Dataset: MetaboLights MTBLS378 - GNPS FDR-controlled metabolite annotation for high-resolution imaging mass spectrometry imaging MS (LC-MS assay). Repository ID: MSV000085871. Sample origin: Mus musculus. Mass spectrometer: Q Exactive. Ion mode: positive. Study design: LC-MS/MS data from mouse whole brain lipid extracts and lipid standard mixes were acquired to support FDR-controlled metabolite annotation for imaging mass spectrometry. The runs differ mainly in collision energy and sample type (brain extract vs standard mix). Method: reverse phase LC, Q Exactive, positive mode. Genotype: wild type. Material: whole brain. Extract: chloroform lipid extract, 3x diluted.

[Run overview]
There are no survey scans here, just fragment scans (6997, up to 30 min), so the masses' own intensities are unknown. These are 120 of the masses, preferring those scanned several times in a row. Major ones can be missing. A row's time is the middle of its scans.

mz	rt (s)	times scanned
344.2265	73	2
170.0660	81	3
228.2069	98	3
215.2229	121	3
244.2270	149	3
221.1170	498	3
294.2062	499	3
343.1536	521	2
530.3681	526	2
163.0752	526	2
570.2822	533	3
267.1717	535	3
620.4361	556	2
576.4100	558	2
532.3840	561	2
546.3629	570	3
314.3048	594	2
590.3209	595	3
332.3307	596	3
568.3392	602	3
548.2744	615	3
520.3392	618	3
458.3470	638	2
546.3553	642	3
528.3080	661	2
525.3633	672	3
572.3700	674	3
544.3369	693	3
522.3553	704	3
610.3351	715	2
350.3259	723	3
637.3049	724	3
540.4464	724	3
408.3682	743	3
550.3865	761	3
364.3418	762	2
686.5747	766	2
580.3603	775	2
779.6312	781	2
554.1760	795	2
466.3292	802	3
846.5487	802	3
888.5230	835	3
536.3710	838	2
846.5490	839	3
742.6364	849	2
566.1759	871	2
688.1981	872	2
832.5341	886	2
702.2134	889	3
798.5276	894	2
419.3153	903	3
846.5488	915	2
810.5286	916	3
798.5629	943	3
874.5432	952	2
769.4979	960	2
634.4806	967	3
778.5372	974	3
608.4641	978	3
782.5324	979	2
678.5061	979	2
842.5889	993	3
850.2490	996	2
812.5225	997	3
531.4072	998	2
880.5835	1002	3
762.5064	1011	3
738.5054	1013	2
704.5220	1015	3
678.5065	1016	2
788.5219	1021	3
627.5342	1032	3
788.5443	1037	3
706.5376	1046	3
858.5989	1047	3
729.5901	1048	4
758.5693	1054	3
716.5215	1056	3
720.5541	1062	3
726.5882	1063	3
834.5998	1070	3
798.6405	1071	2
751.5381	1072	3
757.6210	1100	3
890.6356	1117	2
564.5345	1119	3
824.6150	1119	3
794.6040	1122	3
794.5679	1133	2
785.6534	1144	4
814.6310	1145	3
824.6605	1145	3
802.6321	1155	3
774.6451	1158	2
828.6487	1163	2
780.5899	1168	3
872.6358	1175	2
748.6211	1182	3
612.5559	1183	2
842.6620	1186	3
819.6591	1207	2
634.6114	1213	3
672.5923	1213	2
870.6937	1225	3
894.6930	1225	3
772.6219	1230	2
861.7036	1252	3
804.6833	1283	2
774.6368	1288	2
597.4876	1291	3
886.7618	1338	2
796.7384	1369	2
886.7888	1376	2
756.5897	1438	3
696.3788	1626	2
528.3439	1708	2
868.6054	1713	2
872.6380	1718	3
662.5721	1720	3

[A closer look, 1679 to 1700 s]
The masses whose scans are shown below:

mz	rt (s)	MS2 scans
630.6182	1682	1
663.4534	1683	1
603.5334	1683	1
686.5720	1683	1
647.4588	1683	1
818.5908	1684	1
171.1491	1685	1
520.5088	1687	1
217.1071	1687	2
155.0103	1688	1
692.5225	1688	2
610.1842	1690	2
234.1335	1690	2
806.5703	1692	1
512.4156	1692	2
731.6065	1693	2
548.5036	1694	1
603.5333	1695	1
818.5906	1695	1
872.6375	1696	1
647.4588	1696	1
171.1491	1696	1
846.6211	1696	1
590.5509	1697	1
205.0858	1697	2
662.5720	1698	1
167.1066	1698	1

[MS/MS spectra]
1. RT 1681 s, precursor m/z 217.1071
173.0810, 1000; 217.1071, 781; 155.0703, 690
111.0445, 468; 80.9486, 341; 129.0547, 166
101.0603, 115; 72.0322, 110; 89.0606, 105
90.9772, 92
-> Composition C10H17O5+; not identified further. (p = 0.95).
Peaks:
- 89.0606: C4H9O2+
- 101.0603: C5H9O2+
- 111.0445: C6H7O2+
- 129.0547: C6H9O3+
- 155.0703: C8H11O3+
- 173.0810: C8H13O4+
- 217.1071: C10H17O5+ precursor

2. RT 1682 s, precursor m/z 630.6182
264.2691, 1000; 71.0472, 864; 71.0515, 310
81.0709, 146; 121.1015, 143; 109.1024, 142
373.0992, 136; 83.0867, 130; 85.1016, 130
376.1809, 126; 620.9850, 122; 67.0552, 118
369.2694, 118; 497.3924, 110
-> The fragments point to ceramide: Cer 18:1;O2/24:1, C42H81NO3, [M+H-H2O]+. Double-bond positions are not determined.
Peaks:
- 67.0552: C5H7+
- 81.0709: C6H9+
- 83.0867: C6H11+
- 85.1016: C6H13+
- 109.1024: C8H13+
- 121.1015: C9H13+
- 264.2691: C18H34N+

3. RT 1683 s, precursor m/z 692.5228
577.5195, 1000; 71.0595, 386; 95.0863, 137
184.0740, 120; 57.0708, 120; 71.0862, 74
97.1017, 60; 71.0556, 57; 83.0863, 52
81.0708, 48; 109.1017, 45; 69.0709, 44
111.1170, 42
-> Composition C37H75NO8P+; not identified further. (p = 1.00). Likely class: Glycerophospholipids.
Peaks:
- 57.0708: C4H9+
- 69.0709: C5H9+
- 71.0862: C5H11+
- 81.0708: C6H9+
- 83.0863: C6H11+
- 95.0863: C7H11+
- 97.1017: C7H13+
- 109.1017: C8H13+
- 111.1170: C8H15+

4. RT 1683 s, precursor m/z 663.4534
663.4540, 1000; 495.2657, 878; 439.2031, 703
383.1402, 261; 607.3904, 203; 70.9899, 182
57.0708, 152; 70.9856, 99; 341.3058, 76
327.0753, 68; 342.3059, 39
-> Composition C42H64O4P+; not identified further.

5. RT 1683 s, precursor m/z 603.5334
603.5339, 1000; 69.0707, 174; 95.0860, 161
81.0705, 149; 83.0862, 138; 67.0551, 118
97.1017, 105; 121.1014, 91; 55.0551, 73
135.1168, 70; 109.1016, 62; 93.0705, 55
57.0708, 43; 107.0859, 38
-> C39H71O4+; most likely C39H72O5 as [M+H-H2O]+. No structure assigned. (p = 0.95). Likely class: Glycerolipids.
Peaks:
- 55.0551: C4H7+
- 57.0708: C4H9+
- 67.0551: C5H7+
- 69.0707: C5H9+
- 81.0705: C6H9+
- 83.0862: C6H11+
- 93.0705: C7H9+
- 95.0860: C7H11+
- 97.1017: C7H13+
- 107.0859: C8H11+
- 109.1016: C8H13+
- 121.1014: C9H13+
- 135.1168: C10H15+
- 603.5339: C39H71O4+ precursor

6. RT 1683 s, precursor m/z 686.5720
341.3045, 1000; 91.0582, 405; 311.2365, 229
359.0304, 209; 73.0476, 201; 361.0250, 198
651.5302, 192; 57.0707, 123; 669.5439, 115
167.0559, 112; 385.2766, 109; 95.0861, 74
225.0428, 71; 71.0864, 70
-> Composition C43H76NO5+; not identified further.

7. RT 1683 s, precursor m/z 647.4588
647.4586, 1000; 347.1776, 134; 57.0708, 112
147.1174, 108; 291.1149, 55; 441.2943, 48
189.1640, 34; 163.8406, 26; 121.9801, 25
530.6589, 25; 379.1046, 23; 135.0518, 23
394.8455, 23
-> C42H64O3P+; most likely C42H63O3P as [M+H]+. No structure assigned. (p = 0.95). Likely class: Benzene and substituted derivatives.
Peaks:
- 57.0708: C4H9+
- 147.1174: C11H15+
- 189.1640: C14H21+
- 291.1149: C16H20O3P+
- 347.1776: C20H28O3P+
- 647.4586: C42H64O3P+ precursor

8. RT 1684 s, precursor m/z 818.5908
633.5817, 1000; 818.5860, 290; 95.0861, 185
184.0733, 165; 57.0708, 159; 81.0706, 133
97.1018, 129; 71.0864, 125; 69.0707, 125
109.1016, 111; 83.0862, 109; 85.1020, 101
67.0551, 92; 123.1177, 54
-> Fragments are those of a phosphatidylserine. Mass fits PS 38:1, C44H84NO10P, as [M+H]+. Sum composition; the individual chains are not resolved.
Peaks:
- 57.0708: C4H9+
- 67.0551: C5H7+
- 69.0707: C5H9+
- 71.0864: C5H11+
- 81.0706: C6H9+
- 83.0862: C6H11+
- 85.1020: C6H13+
- 95.0861: C7H11+
- 97.1018: C7H13+
- 109.1016: C8H13+
- 123.1177: C9H15+
- 633.5817: C41H77O4+
- 818.5860: C44H85NO10P+ precursor

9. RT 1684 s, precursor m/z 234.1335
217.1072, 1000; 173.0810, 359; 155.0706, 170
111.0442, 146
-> Composition C10H20NO5+; not identified further. (p = 1.00).
Peaks:
- 111.0442: C6H7O2+
- 155.0706: C8H11O3+
- 173.0810: C8H13O4+
- 217.1072: C10H17O5+

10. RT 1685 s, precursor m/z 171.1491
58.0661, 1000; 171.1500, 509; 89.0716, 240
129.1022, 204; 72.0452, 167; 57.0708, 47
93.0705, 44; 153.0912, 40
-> Composition C9H19N2O+; not identified further. (p = 1.00).
Peaks:
- 57.0708: C4H9+
- 58.0661: C3H8N+
- 72.0452: C3H6NO+
- 89.0716: C3H9N2O+
- 93.0705: C7H9+
- 129.1022: C6H13N2O+
- 171.1500: C9H19N2O+ precursor
Structure candidates for C9H18N2O [M+H]+, most likely first:
- 3-Cyclohexyl-1,1-dimethylurea, CN(C)C(=O)NC1CCCCC1: 0.11
- other: 0.89

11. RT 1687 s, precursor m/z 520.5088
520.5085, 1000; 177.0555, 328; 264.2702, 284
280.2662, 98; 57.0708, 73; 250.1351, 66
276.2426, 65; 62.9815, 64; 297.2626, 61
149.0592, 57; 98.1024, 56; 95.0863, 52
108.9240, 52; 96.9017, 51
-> Lipid: Cer 18:1;O2/16:0 (C34H67NO3, [M+H-H2O]+).
Peaks:
- 57.0708: C4H9+
- 95.0863: C7H11+
- 264.2702: C18H34N+
- 520.5085: C34H66NO2+ precursor

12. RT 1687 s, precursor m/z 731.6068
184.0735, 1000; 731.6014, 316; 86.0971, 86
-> [M+H]+ of SM 36:1;O2, C41H83N2O6P (rule-based lipid annotation).
Peaks:
- 86.0971: C5H12N+
- 731.6014: C41H84N2O6P+ precursor

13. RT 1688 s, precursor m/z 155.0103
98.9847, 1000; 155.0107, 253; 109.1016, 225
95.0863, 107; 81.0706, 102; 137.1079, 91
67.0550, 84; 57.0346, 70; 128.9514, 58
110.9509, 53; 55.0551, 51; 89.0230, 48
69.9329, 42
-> Composition C3H8O5P+; not identified further. Possibly formed in the source. (p = 0.99).
Peaks:
- 57.0346: C3H5O+
- 98.9847: H4O4P+
- 155.0107: C3H8O5P+ precursor

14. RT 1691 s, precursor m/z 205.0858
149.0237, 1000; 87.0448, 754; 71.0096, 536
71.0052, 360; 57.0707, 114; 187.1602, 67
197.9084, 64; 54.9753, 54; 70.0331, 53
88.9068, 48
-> Tentatively Monobutyl phthalate, CCCCOC(=O)c1ccccc1C(=O)O or a related isomer (C12H14O4, [M+H-H2O]+). (p = 0.58).
Peaks:
- 57.0707: C4H9+
- 87.0448: C4H7O2+
- 149.0237: C8H5O3+
Structure candidates for C12H14O4 [M+H-H2O]+, most likely first:
- Monobutyl phthalate, CCCCOC(=O)c1ccccc1C(=O)O: 0.40
- Diethyl phthalate, CCOC(=O)c1ccccc1C(=O)OCC: 0.10
- other: 0.50

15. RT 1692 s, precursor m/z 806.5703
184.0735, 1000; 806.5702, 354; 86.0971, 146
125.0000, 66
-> [M+H]+ of PC 38:6, C46H80NO8P (rule-based lipid annotation). Sum composition; the individual chains are not resolved.
Peaks:
- 86.0971: C5H12N+
- 125.0000: C2H6O4P+
- 806.5702: C46H81NO8P+ precursor

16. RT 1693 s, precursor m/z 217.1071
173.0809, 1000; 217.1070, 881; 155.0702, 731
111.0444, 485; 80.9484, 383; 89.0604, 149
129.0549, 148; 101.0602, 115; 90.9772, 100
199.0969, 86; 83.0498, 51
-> Composition C10H17O5+; not identified further. (p = 0.95).
Peaks:
- 83.0498: C5H7O+
- 89.0604: C4H9O2+
- 101.0602: C5H9O2+
- 111.0444: C6H7O2+
- 129.0549: C6H9O3+
- 155.0702: C8H11O3+
- 173.0809: C8H13O4+
- 199.0969: C10H15O4+
- 217.1070: C10H17O5+ precursor

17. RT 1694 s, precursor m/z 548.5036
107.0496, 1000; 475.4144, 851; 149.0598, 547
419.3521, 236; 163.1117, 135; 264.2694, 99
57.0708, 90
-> [M+NH4]+ of C35H62O3; probably Irganox 1076, CCCCCCCCCCCCCCCCCCOC(=O)CCc1cc(C(C)(C)C)c(O)c(C(C)(C)C)c1 or a near isomer. (p = 0.71). Likely class: Fatty Acyls.
Peaks:
- 57.0708: C4H9+
- 107.0496: C7H7O+
- 149.0598: C9H9O2+
- 163.1117: C11H15O+
- 264.2694: C18H34N+
- 419.3521: C27H47O3+

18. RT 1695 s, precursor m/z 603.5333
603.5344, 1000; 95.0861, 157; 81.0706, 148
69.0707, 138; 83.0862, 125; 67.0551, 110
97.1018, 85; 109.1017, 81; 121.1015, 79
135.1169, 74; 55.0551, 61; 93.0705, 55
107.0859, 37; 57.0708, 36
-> C39H71O4+; most likely C39H72O5 as [M+H-H2O]+. No structure assigned. (p = 0.95). Likely class: Glycerolipids.
Peaks:
- 55.0551: C4H7+
- 57.0708: C4H9+
- 67.0551: C5H7+
- 69.0707: C5H9+
- 81.0706: C6H9+
- 83.0862: C6H11+
- 93.0705: C7H9+
- 95.0861: C7H11+
- 97.1018: C7H13+
- 107.0859: C8H11+
- 109.1017: C8H13+
- 121.1015: C9H13+
- 135.1169: C10H15+
- 603.5344: C39H71O4+ precursor

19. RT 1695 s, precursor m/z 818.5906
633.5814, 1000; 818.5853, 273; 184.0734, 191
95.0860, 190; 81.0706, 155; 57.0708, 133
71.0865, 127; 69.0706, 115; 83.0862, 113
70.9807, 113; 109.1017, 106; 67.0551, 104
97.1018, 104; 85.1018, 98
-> [M+H]+ of PS 38:1, C44H84NO10P (rule-based lipid annotation).
Peaks:
- 57.0708: C4H9+
- 67.0551: C5H7+
- 69.0706: C5H9+
- 71.0865: C5H11+
- 81.0706: C6H9+
- 83.0862: C6H11+
- 85.1018: C6H13+
- 95.0860: C7H11+
- 97.1018: C7H13+
- 109.1017: C8H13+
- 818.5853: C44H85NO10P+ precursor

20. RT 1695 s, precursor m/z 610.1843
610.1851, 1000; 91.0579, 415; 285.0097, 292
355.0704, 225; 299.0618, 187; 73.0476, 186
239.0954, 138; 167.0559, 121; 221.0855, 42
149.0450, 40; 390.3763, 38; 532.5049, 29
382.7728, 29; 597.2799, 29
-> Reads as siloxane background ion. (p = 0.95)

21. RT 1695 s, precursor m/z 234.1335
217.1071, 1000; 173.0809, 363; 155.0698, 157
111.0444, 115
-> Composition C10H20NO5+; not identified further. (p = 1.00).
Peaks:
- 111.0444: C6H7O2+
- 173.0809: C8H13O4+
- 217.1071: C10H17O5+

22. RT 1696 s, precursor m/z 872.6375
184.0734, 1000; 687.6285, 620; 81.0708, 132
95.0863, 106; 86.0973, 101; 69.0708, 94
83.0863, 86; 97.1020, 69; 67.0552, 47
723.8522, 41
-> Level 3: PS 42:2 | C48H90NO10P | [M+H]+. Only the total of carbons and double bonds is known.
Peaks:
- 67.0552: C5H7+
- 69.0708: C5H9+
- 81.0708: C6H9+
- 83.0863: C6H11+
- 95.0863: C7H11+
- 97.1020: C7H13+
- 687.6285: C45H83O4+

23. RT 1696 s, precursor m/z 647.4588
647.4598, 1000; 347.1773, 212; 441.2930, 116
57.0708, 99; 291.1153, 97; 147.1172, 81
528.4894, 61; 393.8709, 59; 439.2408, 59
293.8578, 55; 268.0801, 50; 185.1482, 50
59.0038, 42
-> C42H64O3P+; most likely C42H63O3P as [M+H]+. No structure assigned. (p = 0.93). Likely class: Benzene and substituted derivatives.
Peaks:
- 57.0708: C4H9+
- 147.1172: C11H15+
- 291.1153: C16H20O3P+
- 347.1773: C20H28O3P+
- 439.2408: C27H36O3P+
- 647.4598: C42H64O3P+ precursor

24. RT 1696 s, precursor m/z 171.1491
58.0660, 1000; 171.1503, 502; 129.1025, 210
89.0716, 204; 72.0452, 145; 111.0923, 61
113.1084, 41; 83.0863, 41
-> Composition C9H19N2O+; not identified further. (p = 1.00).
Peaks:
- 58.0660: C3H8N+
- 72.0452: C3H6NO+
- 83.0863: C6H11+
- 89.0716: C3H9N2O+
- 111.0923: C6H11N2+
- 113.1084: C6H13N2+
- 129.1025: C6H13N2O+
- 171.1503: C9H19N2O+ precursor
Structure candidates for C9H18N2O [M+H]+, most likely first:
- 3-Cyclohexyl-1,1-dimethylurea, CN(C)C(=O)NC1CCCCC1: 0.11
- other: 0.89

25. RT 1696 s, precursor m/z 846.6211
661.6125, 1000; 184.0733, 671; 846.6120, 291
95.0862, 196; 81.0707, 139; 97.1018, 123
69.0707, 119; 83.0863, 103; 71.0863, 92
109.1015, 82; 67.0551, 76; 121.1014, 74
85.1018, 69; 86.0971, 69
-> [M+H]+ of PS 40:1, C46H88NO10P (rule-based lipid annotation).
Peaks:
- 67.0551: C5H7+
- 69.0707: C5H9+
- 71.0863: C5H11+
- 81.0707: C6H9+
- 83.0863: C6H11+
- 85.1018: C6H13+
- 95.0862: C7H11+
- 97.1018: C7H13+
- 109.1015: C8H13+
- 121.1014: C9H13+

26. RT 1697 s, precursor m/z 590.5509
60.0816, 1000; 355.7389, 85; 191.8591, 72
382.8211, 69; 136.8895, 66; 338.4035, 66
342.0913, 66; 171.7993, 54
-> Low-mass fragments fit 60.0816 C3H10N+. Candidate ion formulas, none certain: C38H72NO3+, score 0.33. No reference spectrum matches.

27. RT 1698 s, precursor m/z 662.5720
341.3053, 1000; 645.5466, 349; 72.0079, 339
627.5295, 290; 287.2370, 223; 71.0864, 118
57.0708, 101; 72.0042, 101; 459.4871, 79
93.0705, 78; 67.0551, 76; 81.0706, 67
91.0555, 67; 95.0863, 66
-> Composition C41H76NO5+; not identified further. (p = 1.00).
Peaks:
- 57.0708: C4H9+
- 67.0551: C5H7+
- 71.0864: C5H11+
- 81.0706: C6H9+
- 91.0555: C7H7+
- 93.0705: C7H9+
- 95.0863: C7H11+
- 287.2370: C20H31O+
- 341.3053: C21H41O3+
- 645.5466: C41H73O5+

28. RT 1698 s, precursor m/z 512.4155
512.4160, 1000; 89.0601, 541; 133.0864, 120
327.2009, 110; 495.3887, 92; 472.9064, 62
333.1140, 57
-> C26H58NO8+; most likely C26H54O8 as [M+NH4]+. No structure assigned. (p = 0.92). Likely class: Organooxygen compounds.
Peaks:
- 89.0601: C4H9O2+
- 133.0864: C6H13O3+
- 512.4160: C26H58NO8+ precursor

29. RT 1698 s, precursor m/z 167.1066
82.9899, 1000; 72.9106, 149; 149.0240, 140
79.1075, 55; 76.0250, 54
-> C10H15O2+; most likely C10H14O2 as [M+H]+. No structure assigned. Much of the strong signal is not assigned to this ion.

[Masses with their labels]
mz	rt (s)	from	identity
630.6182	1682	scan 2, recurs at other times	Cer 18:1;O2/24:1, C42H81NO3 [M+H-H2O]+ (perhaps background, or a peak's tail)
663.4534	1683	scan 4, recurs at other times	probably C42H64O4P+ (perhaps background, or a peak's tail)
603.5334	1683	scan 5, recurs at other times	probably C39H72O5 [M+H-H2O]+ (perhaps background, or a peak's tail)
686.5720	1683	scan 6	probably C43H76NO5+
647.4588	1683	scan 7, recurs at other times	probably C42H63O3P [M+H]+ (perhaps background, or a peak's tail)
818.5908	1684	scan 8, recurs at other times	PS 38:1, C44H84NO10P [M+H]+ (perhaps background, or a peak's tail)
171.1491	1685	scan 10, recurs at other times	C9H19N2O+ (perhaps background, or a peak's tail)
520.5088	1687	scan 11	Cer 18:1;O2/16:0, C34H67NO3 [M+H-H2O]+
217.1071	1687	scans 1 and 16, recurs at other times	C10H17O5+ (perhaps background, or a peak's tail)
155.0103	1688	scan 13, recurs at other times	C3H8O5P+ (perhaps background, or a peak's tail)
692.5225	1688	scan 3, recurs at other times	C37H75NO8P+ (perhaps background, or a peak's tail)
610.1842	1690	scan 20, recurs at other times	probably a siloxane background ion (perhaps background, or a peak's tail)
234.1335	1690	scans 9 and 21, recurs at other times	C10H20NO5+ (perhaps background, or a peak's tail)
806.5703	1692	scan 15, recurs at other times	PC 38:6, C46H80NO8P [M+H]+ (perhaps background, or a peak's tail)
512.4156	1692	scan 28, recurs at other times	probably C26H54O8 [M+NH4]+ (perhaps background, or a peak's tail)
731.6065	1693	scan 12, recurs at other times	SM 36:1;O2, C41H83N2O6P [M+H]+ (perhaps background, or a peak's tail)
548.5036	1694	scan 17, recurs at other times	likely Irganox 1076 or an isomer, C35H62O3 [M+NH4]+, usually a lab contaminant (perhaps background, or a peak's tail)
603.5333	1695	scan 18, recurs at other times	probably C39H72O5 [M+H-H2O]+ (perhaps background, or a peak's tail)
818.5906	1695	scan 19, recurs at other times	PS 38:1, C44H84NO10P [M+H]+ (perhaps background, or a peak's tail)
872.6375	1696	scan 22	PS 42:2, C48H90NO10P [M+H]+
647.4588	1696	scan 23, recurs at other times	probably C42H63O3P [M+H]+ (perhaps background, or a peak's tail)
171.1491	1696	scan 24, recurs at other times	C9H19N2O+ (perhaps background, or a peak's tail)
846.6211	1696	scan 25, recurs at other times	PS 40:1, C46H88NO10P [M+H]+ (perhaps background, or a peak's tail)
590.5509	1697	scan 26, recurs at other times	not assigned (perhaps background, or a peak's tail)
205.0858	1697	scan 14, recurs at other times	tentatively Monobutyl phthalate or an isomer, C12H14O4 [M+H-H2O]+, usually a lab contaminant (perhaps background, or a peak's tail)
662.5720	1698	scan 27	C41H76NO5+
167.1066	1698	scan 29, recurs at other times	probably C10H14O2 [M+H]+ (the spectrum may be mixed) (perhaps background, or a peak's tail)